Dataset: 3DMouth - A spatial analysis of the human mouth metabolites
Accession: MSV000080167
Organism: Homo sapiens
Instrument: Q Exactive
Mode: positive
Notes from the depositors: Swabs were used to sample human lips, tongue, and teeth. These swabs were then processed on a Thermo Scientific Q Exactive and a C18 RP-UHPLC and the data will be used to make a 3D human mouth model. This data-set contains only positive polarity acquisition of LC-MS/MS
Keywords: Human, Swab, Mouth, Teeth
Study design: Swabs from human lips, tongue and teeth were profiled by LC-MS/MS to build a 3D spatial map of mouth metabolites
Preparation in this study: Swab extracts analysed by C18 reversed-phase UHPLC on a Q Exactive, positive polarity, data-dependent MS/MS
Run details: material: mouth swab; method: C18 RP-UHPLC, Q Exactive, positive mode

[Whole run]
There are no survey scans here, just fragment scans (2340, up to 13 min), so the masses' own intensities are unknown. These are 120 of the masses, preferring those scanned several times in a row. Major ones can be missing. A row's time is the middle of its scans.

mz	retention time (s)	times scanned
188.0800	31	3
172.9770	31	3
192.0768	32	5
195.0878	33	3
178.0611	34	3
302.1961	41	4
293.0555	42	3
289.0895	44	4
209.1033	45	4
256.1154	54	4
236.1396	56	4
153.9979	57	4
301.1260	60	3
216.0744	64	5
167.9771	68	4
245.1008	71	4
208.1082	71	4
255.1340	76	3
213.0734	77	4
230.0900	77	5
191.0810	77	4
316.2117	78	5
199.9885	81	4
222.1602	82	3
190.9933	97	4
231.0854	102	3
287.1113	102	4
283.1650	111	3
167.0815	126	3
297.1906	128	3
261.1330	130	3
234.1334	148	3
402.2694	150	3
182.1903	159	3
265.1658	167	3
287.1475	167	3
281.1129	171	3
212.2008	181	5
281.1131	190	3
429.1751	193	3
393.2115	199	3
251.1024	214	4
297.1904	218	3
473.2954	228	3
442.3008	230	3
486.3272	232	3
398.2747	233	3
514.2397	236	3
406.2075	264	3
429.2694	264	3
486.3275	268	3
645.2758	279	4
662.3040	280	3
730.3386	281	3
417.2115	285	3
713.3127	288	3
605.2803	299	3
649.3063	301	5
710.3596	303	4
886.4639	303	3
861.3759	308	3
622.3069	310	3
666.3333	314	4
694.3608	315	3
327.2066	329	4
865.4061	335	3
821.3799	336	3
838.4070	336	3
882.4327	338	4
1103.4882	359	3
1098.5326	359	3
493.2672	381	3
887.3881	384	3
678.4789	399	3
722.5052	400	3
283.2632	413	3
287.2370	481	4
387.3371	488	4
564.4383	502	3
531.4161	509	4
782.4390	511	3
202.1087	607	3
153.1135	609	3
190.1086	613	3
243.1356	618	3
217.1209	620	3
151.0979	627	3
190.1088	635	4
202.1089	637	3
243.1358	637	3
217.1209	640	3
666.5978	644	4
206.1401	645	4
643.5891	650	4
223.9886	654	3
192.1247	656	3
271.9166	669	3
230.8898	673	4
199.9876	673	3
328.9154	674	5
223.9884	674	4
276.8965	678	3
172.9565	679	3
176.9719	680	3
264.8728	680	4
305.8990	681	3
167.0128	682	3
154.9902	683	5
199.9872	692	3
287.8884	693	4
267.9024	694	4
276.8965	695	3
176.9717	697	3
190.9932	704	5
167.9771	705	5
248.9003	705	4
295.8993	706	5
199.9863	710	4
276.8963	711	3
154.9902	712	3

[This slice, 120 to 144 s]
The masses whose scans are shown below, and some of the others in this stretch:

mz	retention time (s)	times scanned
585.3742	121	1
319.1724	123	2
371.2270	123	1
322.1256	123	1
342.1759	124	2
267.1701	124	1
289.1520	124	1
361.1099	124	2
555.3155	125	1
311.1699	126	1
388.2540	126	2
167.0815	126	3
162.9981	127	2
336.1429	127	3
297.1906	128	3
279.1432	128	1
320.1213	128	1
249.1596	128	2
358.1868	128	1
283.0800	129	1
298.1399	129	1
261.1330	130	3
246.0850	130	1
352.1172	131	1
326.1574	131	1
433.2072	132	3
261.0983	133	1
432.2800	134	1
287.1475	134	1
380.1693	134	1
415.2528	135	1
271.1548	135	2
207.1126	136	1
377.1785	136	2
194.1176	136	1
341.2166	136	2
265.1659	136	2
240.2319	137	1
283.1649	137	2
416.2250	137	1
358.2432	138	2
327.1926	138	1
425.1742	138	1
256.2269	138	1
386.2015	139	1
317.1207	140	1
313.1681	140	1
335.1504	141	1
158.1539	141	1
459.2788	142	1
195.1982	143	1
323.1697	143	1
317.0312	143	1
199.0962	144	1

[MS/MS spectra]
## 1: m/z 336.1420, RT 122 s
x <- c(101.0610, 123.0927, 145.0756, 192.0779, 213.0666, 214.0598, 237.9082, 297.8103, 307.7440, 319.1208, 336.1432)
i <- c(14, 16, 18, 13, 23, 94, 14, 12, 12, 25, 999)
Ion formula probably C16H19N5NaO2+. A better scan would help confirm this. (p = 0.64).
Peaks: 336.1432 C16H19N5NaO2+ precursor | 214.0598 C9H9N3NaO2+ | 213.0666 C12H9N2O2+ | 145.0756 C9H9N2+ | 123.0927 C7H11N2+ | 101.0610 C5H9O2+

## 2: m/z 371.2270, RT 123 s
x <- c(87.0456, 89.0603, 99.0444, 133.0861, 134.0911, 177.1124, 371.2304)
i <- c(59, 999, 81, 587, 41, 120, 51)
Octaethylene glycol, OCCOCCOCCOCCOCCOCCOCCOCCO; C16H34O9, [M+H]+. No standard was run. (p = 0.92). Likely class: Organooxygen compounds.
Candidates for C16H34O9 [M+H]+, with the chance of each: Octaethylene glycol, OCCOCCOCCOCCOCCOCCOCCOCCO 0.92 | none of these 0.08
Peaks: 371.2304 C16H35O9+ precursor | 177.1124 C8H17O4+ from *CCOCCOCCOCCO | 133.0861 C6H13O3+ from *CCOCCOCCO | 99.0444 C5H7O2+ | 89.0603 C4H9O2+ from *CCOCCO

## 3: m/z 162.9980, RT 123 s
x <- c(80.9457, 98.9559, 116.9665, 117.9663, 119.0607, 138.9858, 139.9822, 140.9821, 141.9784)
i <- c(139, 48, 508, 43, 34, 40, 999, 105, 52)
Likely inorganic or metal-containing ion. (p = 0.80)

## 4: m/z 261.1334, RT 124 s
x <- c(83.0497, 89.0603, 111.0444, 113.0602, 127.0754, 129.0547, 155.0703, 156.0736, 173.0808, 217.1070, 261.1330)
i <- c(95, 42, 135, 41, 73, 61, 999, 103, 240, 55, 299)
Probably not a sample metabolite as such: magnesium adduct ion, MgC12H19N3O2+. (p = 0.65)

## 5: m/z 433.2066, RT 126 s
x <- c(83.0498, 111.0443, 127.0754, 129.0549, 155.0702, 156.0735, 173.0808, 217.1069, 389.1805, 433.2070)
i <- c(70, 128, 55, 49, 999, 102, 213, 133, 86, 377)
[M+H]+ of C20H32O10; best candidate, uncertain: 1,4,7,14,17,20-hexaoxacyclohexacosane-8,13,21,26-tetrone, O=C1CCCCC(=O)OCCOCCOC(=O)CCCCC(=O)OCCOCCO1. (p = 0.67). Likely class: Carboxylic acids and derivatives.
Candidates for C20H32O10 [M+H]+, with the chance of each: 1,4,7,14,17,20-hexaoxacyclohexacosane-8,13,21,26-tetrone, O=C1CCCCC(=O)OCCOCCOC(=O)CCCCC(=O)OCCOCCO1 0.67 | none of these 0.33
Peaks: 433.2070 C20H33O10+ precursor | 389.1805 C18H29O9+ | 217.1069 C10H17O5+ | 173.0808 C8H13O4+ | 155.0702 C8H11O3+ | 129.0549 C6H9O3+ | 127.0754 C7H11O2+ | 111.0443 C6H7O2+ | 83.0498 C5H7O+

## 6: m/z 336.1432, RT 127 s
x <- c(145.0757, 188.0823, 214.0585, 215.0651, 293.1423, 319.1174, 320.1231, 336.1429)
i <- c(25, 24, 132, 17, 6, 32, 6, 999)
Likely formula C16H19N5O2 ([M+Na]+, ion C16H19N5NaO2+). (p = 0.82).
Peaks: 336.1429 C16H19N5NaO2+ precursor | 319.1174 C16H16N4NaO2+ | 214.0585 C9H9N3NaO2+ | 188.0823 C10H10N3O+ | 145.0757 C9H9N2+

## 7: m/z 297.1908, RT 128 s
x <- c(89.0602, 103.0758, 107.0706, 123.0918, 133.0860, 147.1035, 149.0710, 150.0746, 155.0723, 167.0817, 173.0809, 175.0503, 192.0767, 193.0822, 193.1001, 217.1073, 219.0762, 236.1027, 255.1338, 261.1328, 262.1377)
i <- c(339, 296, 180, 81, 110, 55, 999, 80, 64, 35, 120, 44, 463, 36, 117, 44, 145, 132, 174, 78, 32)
Composition C13H29O7+; not identified further. A better scan would help confirm this. Some main peaks are unassigned, so the spectrum may be mixed.

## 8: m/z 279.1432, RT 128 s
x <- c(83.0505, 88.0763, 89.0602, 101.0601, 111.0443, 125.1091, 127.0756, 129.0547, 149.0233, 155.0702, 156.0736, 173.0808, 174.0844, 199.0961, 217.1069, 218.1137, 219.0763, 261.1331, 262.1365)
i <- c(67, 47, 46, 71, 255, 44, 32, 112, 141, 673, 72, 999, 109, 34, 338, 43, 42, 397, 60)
Tentatively O=C(CCCCC(=O)OCCOCCO)OCCO or a related isomer (C12H22O7, [M+H]+). (p = 0.52). Likely class: Fatty Acyls.
Candidates for C12H22O7 [M+H]+, with the chance of each: O=C(CCCCC(=O)OCCOCCO)OCCO 0.27 | 6-[2-[2-(2-hydroxyethoxy)ethoxy]ethoxy]-6-oxohexanoic acid, O=C(O)CCCCC(=O)OCCOCCOCCO 0.03 | none of these 0.70
Peaks: 261.1331 C12H21O6+ | 217.1069 C10H17O5+ | 173.0808 C8H13O4+ | 149.0233 C8H5O3+ | 129.0547 C6H9O3+ | 111.0443 C6H7O2+ | 101.0601 C5H9O2+ | 89.0602 C4H9O2+

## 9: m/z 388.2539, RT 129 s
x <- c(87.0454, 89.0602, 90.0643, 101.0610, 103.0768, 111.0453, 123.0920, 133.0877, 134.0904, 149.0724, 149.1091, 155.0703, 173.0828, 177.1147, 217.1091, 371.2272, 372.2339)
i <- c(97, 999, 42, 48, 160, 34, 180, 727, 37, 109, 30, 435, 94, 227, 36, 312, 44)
Comes out with scan 2, and the two masses fit one molecule, C16H34O9, as [M+H]+ there and [M+NH4]+ here. So this ion is probably C16H38NO9+.
Peaks: 371.2272 C16H35O9+ | 177.1147 C11H15NO+• | 155.0703 C8H11O3+ | 101.0610 C5H9O2+ | 89.0602 C4H9O2+

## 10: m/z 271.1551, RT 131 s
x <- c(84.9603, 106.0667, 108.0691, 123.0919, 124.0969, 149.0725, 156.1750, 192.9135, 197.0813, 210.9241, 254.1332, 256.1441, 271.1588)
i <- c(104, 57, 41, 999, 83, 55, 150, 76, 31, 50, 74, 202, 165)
Ion formula probably C15H19N4O+. (p = 0.54).
Candidates for C15H18N4O [M+H]+, with the chance of each: 1,3-bis(5-amino-2-methylphenyl)urea, Cc1ccc(N)cc1NC(=O)Nc1cc(N)ccc1C 0.23 | 1,3-bis(3-amino-4-methylphenyl)urea, Cc1ccc(NC(=O)Nc2ccc(C)c(N)c2)cc1N 0.07 | none of these 0.70
Peaks: 271.1588 C15H19N4O+ precursor | 123.0919 C7H11N2+

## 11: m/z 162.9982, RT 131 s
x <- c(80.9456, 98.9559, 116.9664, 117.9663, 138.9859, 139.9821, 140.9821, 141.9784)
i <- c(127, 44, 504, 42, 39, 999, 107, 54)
Likely inorganic or metal-containing ion. (p = 0.80)

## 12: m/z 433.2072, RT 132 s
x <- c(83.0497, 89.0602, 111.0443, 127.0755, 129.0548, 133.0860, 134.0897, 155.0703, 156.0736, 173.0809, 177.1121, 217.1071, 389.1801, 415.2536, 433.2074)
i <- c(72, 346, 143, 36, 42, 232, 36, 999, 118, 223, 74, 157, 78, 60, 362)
[M+H]+ of C20H32O10; best candidate, uncertain: 1,4,7,14,17,20-hexaoxacyclohexacosane-8,13,21,26-tetrone, O=C1CCCCC(=O)OCCOCCOC(=O)CCCCC(=O)OCCOCCO1. (p = 0.64). Likely class: Carboxylic acids and derivatives.
Candidates for C20H32O10 [M+H]+, with the chance of each: 1,4,7,14,17,20-hexaoxacyclohexacosane-8,13,21,26-tetrone, O=C1CCCCC(=O)OCCOCCOC(=O)CCCCC(=O)OCCOCCO1 0.64 | none of these 0.36
Peaks: 433.2074 C20H33O10+ precursor | 389.1801 C18H29O9+ | 217.1071 C10H17O5+ | 177.1121 C8H17O4+ | 173.0809 C8H13O4+ | 155.0703 C8H11O3+ | 133.0860 C6H13O3+ | 129.0548 C6H9O3+ | 111.0443 C6H7O2+ | 89.0602 C4H9O2+ | 83.0497 C5H7O+

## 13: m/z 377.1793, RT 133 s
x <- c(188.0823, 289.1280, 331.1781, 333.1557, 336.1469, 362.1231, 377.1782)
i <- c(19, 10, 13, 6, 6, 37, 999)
Composition C15H30NaO9+; not identified further. This ion alone may not settle the call.

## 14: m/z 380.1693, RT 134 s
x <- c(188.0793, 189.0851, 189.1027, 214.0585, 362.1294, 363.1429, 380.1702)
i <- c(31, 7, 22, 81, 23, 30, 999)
Likely formula C18H23N5O3 ([M+Na]+, ion C18H23N5NaO3+). This ion alone may not settle the call. (p = 0.76).
Peaks: 380.1702 C18H23N5NaO3+ precursor | 363.1429 C18H20N4NaO3+ | 214.0585 C9H9N3NaO2+ | 189.1027 C11H13N2O+

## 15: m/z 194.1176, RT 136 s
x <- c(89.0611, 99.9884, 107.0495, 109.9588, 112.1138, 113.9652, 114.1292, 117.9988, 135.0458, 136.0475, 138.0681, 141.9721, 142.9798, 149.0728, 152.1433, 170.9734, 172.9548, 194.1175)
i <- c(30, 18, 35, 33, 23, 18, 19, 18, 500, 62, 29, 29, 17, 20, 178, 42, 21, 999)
Composition C11H16NO2+; not identified further. A better scan would help confirm this.

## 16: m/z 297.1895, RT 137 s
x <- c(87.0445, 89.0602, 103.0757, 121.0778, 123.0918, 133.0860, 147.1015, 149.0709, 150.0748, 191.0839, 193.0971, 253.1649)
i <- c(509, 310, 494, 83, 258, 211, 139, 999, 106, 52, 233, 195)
Ion formula probably C13H29O7+. (p = 0.71).
Peaks: 253.1649 C11H25O6+ | 147.1015 C7H15O3+ | 133.0860 C6H13O3+ | 103.0757 C5H11O2+ | 89.0602 C4H9O2+ | 87.0445 C4H7O2+

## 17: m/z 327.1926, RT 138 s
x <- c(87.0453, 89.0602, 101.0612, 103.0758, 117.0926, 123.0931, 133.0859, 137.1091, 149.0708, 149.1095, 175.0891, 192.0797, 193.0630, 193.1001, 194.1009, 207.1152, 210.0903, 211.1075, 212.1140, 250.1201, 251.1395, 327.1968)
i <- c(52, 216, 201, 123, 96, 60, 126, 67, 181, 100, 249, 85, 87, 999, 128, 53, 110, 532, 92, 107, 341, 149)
Ion formula probably C14H32O6P+. The call may need more than this one scan. (p = 0.62).
Peaks: 327.1968 C14H32O6P+ precursor | 207.1152 C9H20O3P+ | 193.1001 C8H18O3P+ | 133.0859 C6H13O3+ | 103.0758 C5H11O2+ | 89.0602 C4H9O2+ | 87.0453 C4H7O2+

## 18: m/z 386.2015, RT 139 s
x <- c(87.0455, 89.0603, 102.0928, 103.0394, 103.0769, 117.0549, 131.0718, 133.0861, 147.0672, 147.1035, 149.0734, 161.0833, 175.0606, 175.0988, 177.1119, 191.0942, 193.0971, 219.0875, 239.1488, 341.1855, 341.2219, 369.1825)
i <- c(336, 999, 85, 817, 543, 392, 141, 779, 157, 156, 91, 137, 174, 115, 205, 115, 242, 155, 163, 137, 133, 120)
Ion formula probably C15H32NO10+. (p = 0.67).
Peaks: 239.1488 C10H23O6+ | 191.0942 C11H13NO2+• | 177.1119 C8H17O4+ | 175.0988 C11H13NO+• | 175.0606 C7H11O5+ | 161.0833 C10H11NO+• | 133.0861 C6H13O3+ | 117.0549 C5H9O3+ | 103.0394 C4H7O3+ | 89.0603 C4H9O2+

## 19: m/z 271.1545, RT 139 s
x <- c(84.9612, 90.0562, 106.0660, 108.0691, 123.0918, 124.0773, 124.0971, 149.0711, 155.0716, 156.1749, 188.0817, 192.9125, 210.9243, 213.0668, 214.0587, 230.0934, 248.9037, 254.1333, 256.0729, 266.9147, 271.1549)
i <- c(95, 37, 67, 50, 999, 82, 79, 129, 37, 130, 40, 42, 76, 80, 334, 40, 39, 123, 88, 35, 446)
Likely formula C15H18N4O ([M+H]+, ion C15H19N4O+). (p = 0.82). Likely class: Benzene and substituted derivatives.
Candidates for C15H18N4O [M+H]+, with the chance of each: 1,3-bis(5-amino-2-methylphenyl)urea, Cc1ccc(N)cc1NC(=O)Nc1cc(N)ccc1C 0.18 | 1,3-bis(3-amino-4-methylphenyl)urea, Cc1ccc(NC(=O)Nc2ccc(C)c(N)c2)cc1N 0.09 | none of these 0.73
Peaks: 271.1549 C15H19N4O+ precursor | 149.0711 C8H9N2O+ | 123.0918 C7H11N2+ | 106.0660 C7H8N+

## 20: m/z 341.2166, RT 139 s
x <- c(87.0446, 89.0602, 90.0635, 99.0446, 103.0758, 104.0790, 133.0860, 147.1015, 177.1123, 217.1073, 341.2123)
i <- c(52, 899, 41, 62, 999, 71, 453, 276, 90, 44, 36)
Tentatively COCCOCCOCCOCCOCCOCCOCCO or a related isomer (C15H32O8, [M+H]+). (p = 0.52). Likely class: Organooxygen compounds.
Candidates for C15H32O8 [M+H]+, with the chance of each: COCCOCCOCCOCCOCCOCCOCCO 0.41 | none of these 0.59
Peaks: 177.1123 C8H17O4+ | 147.1015 C7H15O3+ | 133.0860 C6H13O3+ | 103.0758 C5H11O2+ | 99.0446 C5H7O2+ | 89.0602 C4H9O2+ | 87.0446 C4H7O2+

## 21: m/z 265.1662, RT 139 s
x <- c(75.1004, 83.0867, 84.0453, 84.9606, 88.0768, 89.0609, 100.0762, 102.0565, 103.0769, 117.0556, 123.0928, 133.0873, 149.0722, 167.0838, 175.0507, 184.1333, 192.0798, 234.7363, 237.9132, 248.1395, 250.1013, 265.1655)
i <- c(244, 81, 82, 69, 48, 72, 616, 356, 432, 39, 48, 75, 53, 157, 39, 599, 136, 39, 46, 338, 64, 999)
Ion formula probably C13H21N4O2+. A better scan would help confirm this. (p = 0.78).
Peaks: 265.1655 C13H21N4O2+ precursor | 248.1395 C13H18N3O2+ | 184.1333 C10H18NO2+ | 149.0722 C8H9N2O+ | 123.0928 C7H11N2+ | 100.0762 C5H10NO+ | 88.0768 C4H10NO+ | 84.0453 C4H6NO+ | 83.0867 C6H11+

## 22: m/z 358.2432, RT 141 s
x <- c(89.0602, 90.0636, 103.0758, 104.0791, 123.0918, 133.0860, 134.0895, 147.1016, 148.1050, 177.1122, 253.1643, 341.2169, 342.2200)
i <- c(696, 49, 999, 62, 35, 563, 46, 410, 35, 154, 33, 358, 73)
Likely COCCOCCOCCOCCOCCOCCOCCO (C15H32O8, [M+NH4]+). (p = 0.76). Likely class: Organooxygen compounds.
Candidates for C15H32O8 [M+NH4]+, with the chance of each: COCCOCCOCCOCCOCCOCCOCCO 0.76 | none of these 0.24
Peaks: 341.2169 C15H33O8+ | 177.1122 C8H17O4+ | 147.1016 C7H15O3+ from *CCOCCOCCOC | 133.0860 C6H13O3+ | 103.0758 C5H11O2+ from *CCOCCOC | 89.0602 C4H9O2+

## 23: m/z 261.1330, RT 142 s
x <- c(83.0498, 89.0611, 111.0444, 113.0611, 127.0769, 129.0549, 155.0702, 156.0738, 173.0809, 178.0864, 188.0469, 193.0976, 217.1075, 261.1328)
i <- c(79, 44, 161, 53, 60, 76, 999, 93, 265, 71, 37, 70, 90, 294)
This mass peaks at the same time as that of scan 8, and the two masses fit one molecule, C12H22O7, as [M+H]+ there and [M+H-H2O]+ here. From this scan alone: Probably not a sample metabolite as such: magnesium adduct ion, MgC12H19N3O2+. (p = 0.65)

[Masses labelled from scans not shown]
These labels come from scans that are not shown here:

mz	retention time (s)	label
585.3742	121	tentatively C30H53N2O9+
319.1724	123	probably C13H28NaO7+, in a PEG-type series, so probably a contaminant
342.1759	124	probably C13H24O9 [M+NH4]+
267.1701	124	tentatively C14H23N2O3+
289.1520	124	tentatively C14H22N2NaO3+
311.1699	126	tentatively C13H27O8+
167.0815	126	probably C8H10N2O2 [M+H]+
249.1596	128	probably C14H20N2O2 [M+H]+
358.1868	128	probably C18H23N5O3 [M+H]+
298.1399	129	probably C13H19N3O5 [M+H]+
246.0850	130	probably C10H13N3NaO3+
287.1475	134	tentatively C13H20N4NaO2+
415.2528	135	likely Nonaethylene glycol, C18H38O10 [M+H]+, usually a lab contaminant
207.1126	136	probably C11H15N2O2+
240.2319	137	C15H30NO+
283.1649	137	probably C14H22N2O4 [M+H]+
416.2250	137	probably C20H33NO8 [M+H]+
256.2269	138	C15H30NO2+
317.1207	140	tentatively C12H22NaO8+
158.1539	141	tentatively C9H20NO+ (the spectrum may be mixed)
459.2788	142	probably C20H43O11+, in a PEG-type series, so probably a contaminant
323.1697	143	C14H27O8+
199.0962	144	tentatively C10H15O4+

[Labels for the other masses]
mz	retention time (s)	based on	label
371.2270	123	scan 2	Octaethylene glycol, C16H34O9 [M+H]+, usually a lab contaminant
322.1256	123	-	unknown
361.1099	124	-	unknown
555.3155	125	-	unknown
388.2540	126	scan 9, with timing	probably [M+NH4]+ of the molecule that gives 371.2270 (Octaethylene glycol), usually a lab contaminant
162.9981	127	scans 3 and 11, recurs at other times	probably an inorganic or metal-containing ion (perhaps background, or a peak's tail)
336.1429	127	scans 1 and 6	probably C16H19N5O2 [M+Na]+
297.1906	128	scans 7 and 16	probably C13H29O7+ (the spectrum may be mixed)
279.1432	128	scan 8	tentatively O=C(CCCCC(=O)OCCOCCO)OCCO or an isomer, C12H22O7 [M+H]+, usually a lab contaminant
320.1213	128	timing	probably [M+Na]+ of the molecule that gives 298.1399 (C13H19N3O5)
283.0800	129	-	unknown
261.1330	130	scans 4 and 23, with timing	probably [M+H-H2O]+ of the molecule that gives 279.1432 (tentatively O=C(CCCCC(=O)OCCOCCO)OCCO or an isomer), usually a lab contaminant
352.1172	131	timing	probably [M+K]+ of the molecule that gives 336.1429 (C16H19N5O2)
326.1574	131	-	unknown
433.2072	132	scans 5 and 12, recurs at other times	tentatively 1,4,7,14,17,20-hexaoxacyclohexacosane-8,13,21,26-tetrone, C20H32O10 [M+H]+, usually a lab contaminant (perhaps background, or a peak's tail)
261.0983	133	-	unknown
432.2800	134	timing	probably [M+NH4]+ of the molecule that gives 415.2528 (likely Nonaethylene glycol), usually a lab contaminant
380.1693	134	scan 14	probably C18H23N5O3 [M+Na]+
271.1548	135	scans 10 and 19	probably C15H18N4O [M+H]+
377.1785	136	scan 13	probably C15H30NaO9+
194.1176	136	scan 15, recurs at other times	probably C11H16NO2+ (perhaps background, or a peak's tail)
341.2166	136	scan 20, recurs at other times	tentatively COCCOCCOCCOCCOCCOCCOCCO or an isomer, C15H32O8 [M+H]+, usually a lab contaminant (perhaps background, or a peak's tail)
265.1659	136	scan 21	tentatively C13H21N4O2+
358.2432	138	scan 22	likely COCCOCCOCCOCCOCCOCCOCCO, C15H32O8 [M+NH4]+, usually a lab contaminant
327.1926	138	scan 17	tentatively C14H32O6P+
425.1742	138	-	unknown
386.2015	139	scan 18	tentatively C15H32NO10+
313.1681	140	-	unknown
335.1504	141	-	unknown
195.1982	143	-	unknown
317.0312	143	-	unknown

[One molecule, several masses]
- At 123 s, 2 masses probably come from one molecule, Octaethylene glycol (C16H34O9), usually a lab contaminant: 371.2270 [M+H]+ and 388.2540 [M+NH4]+.
- At 127 s, 2 masses probably come from one molecule, C16H19N5O2: 336.1429 [M+Na]+ and 352.1172 [M+K]+.
- At 128 s, 2 masses probably come from one molecule, tentatively O=C(CCCCC(=O)OCCOCCO)OCCO or an isomer (C12H22O7), usually a lab contaminant: 279.1432 [M+H]+ and 261.1330 [M+H-H2O]+.
- At 129 s, 2 masses probably come from one molecule, C13H19N3O5: 298.1399 [M+H]+ and 320.1213 [M+Na]+.
- At 135 s, 2 masses probably come from one molecule, likely Nonaethylene glycol (C18H38O10), usually a lab contaminant: 415.2528 [M+H]+ and 432.2800 [M+NH4]+.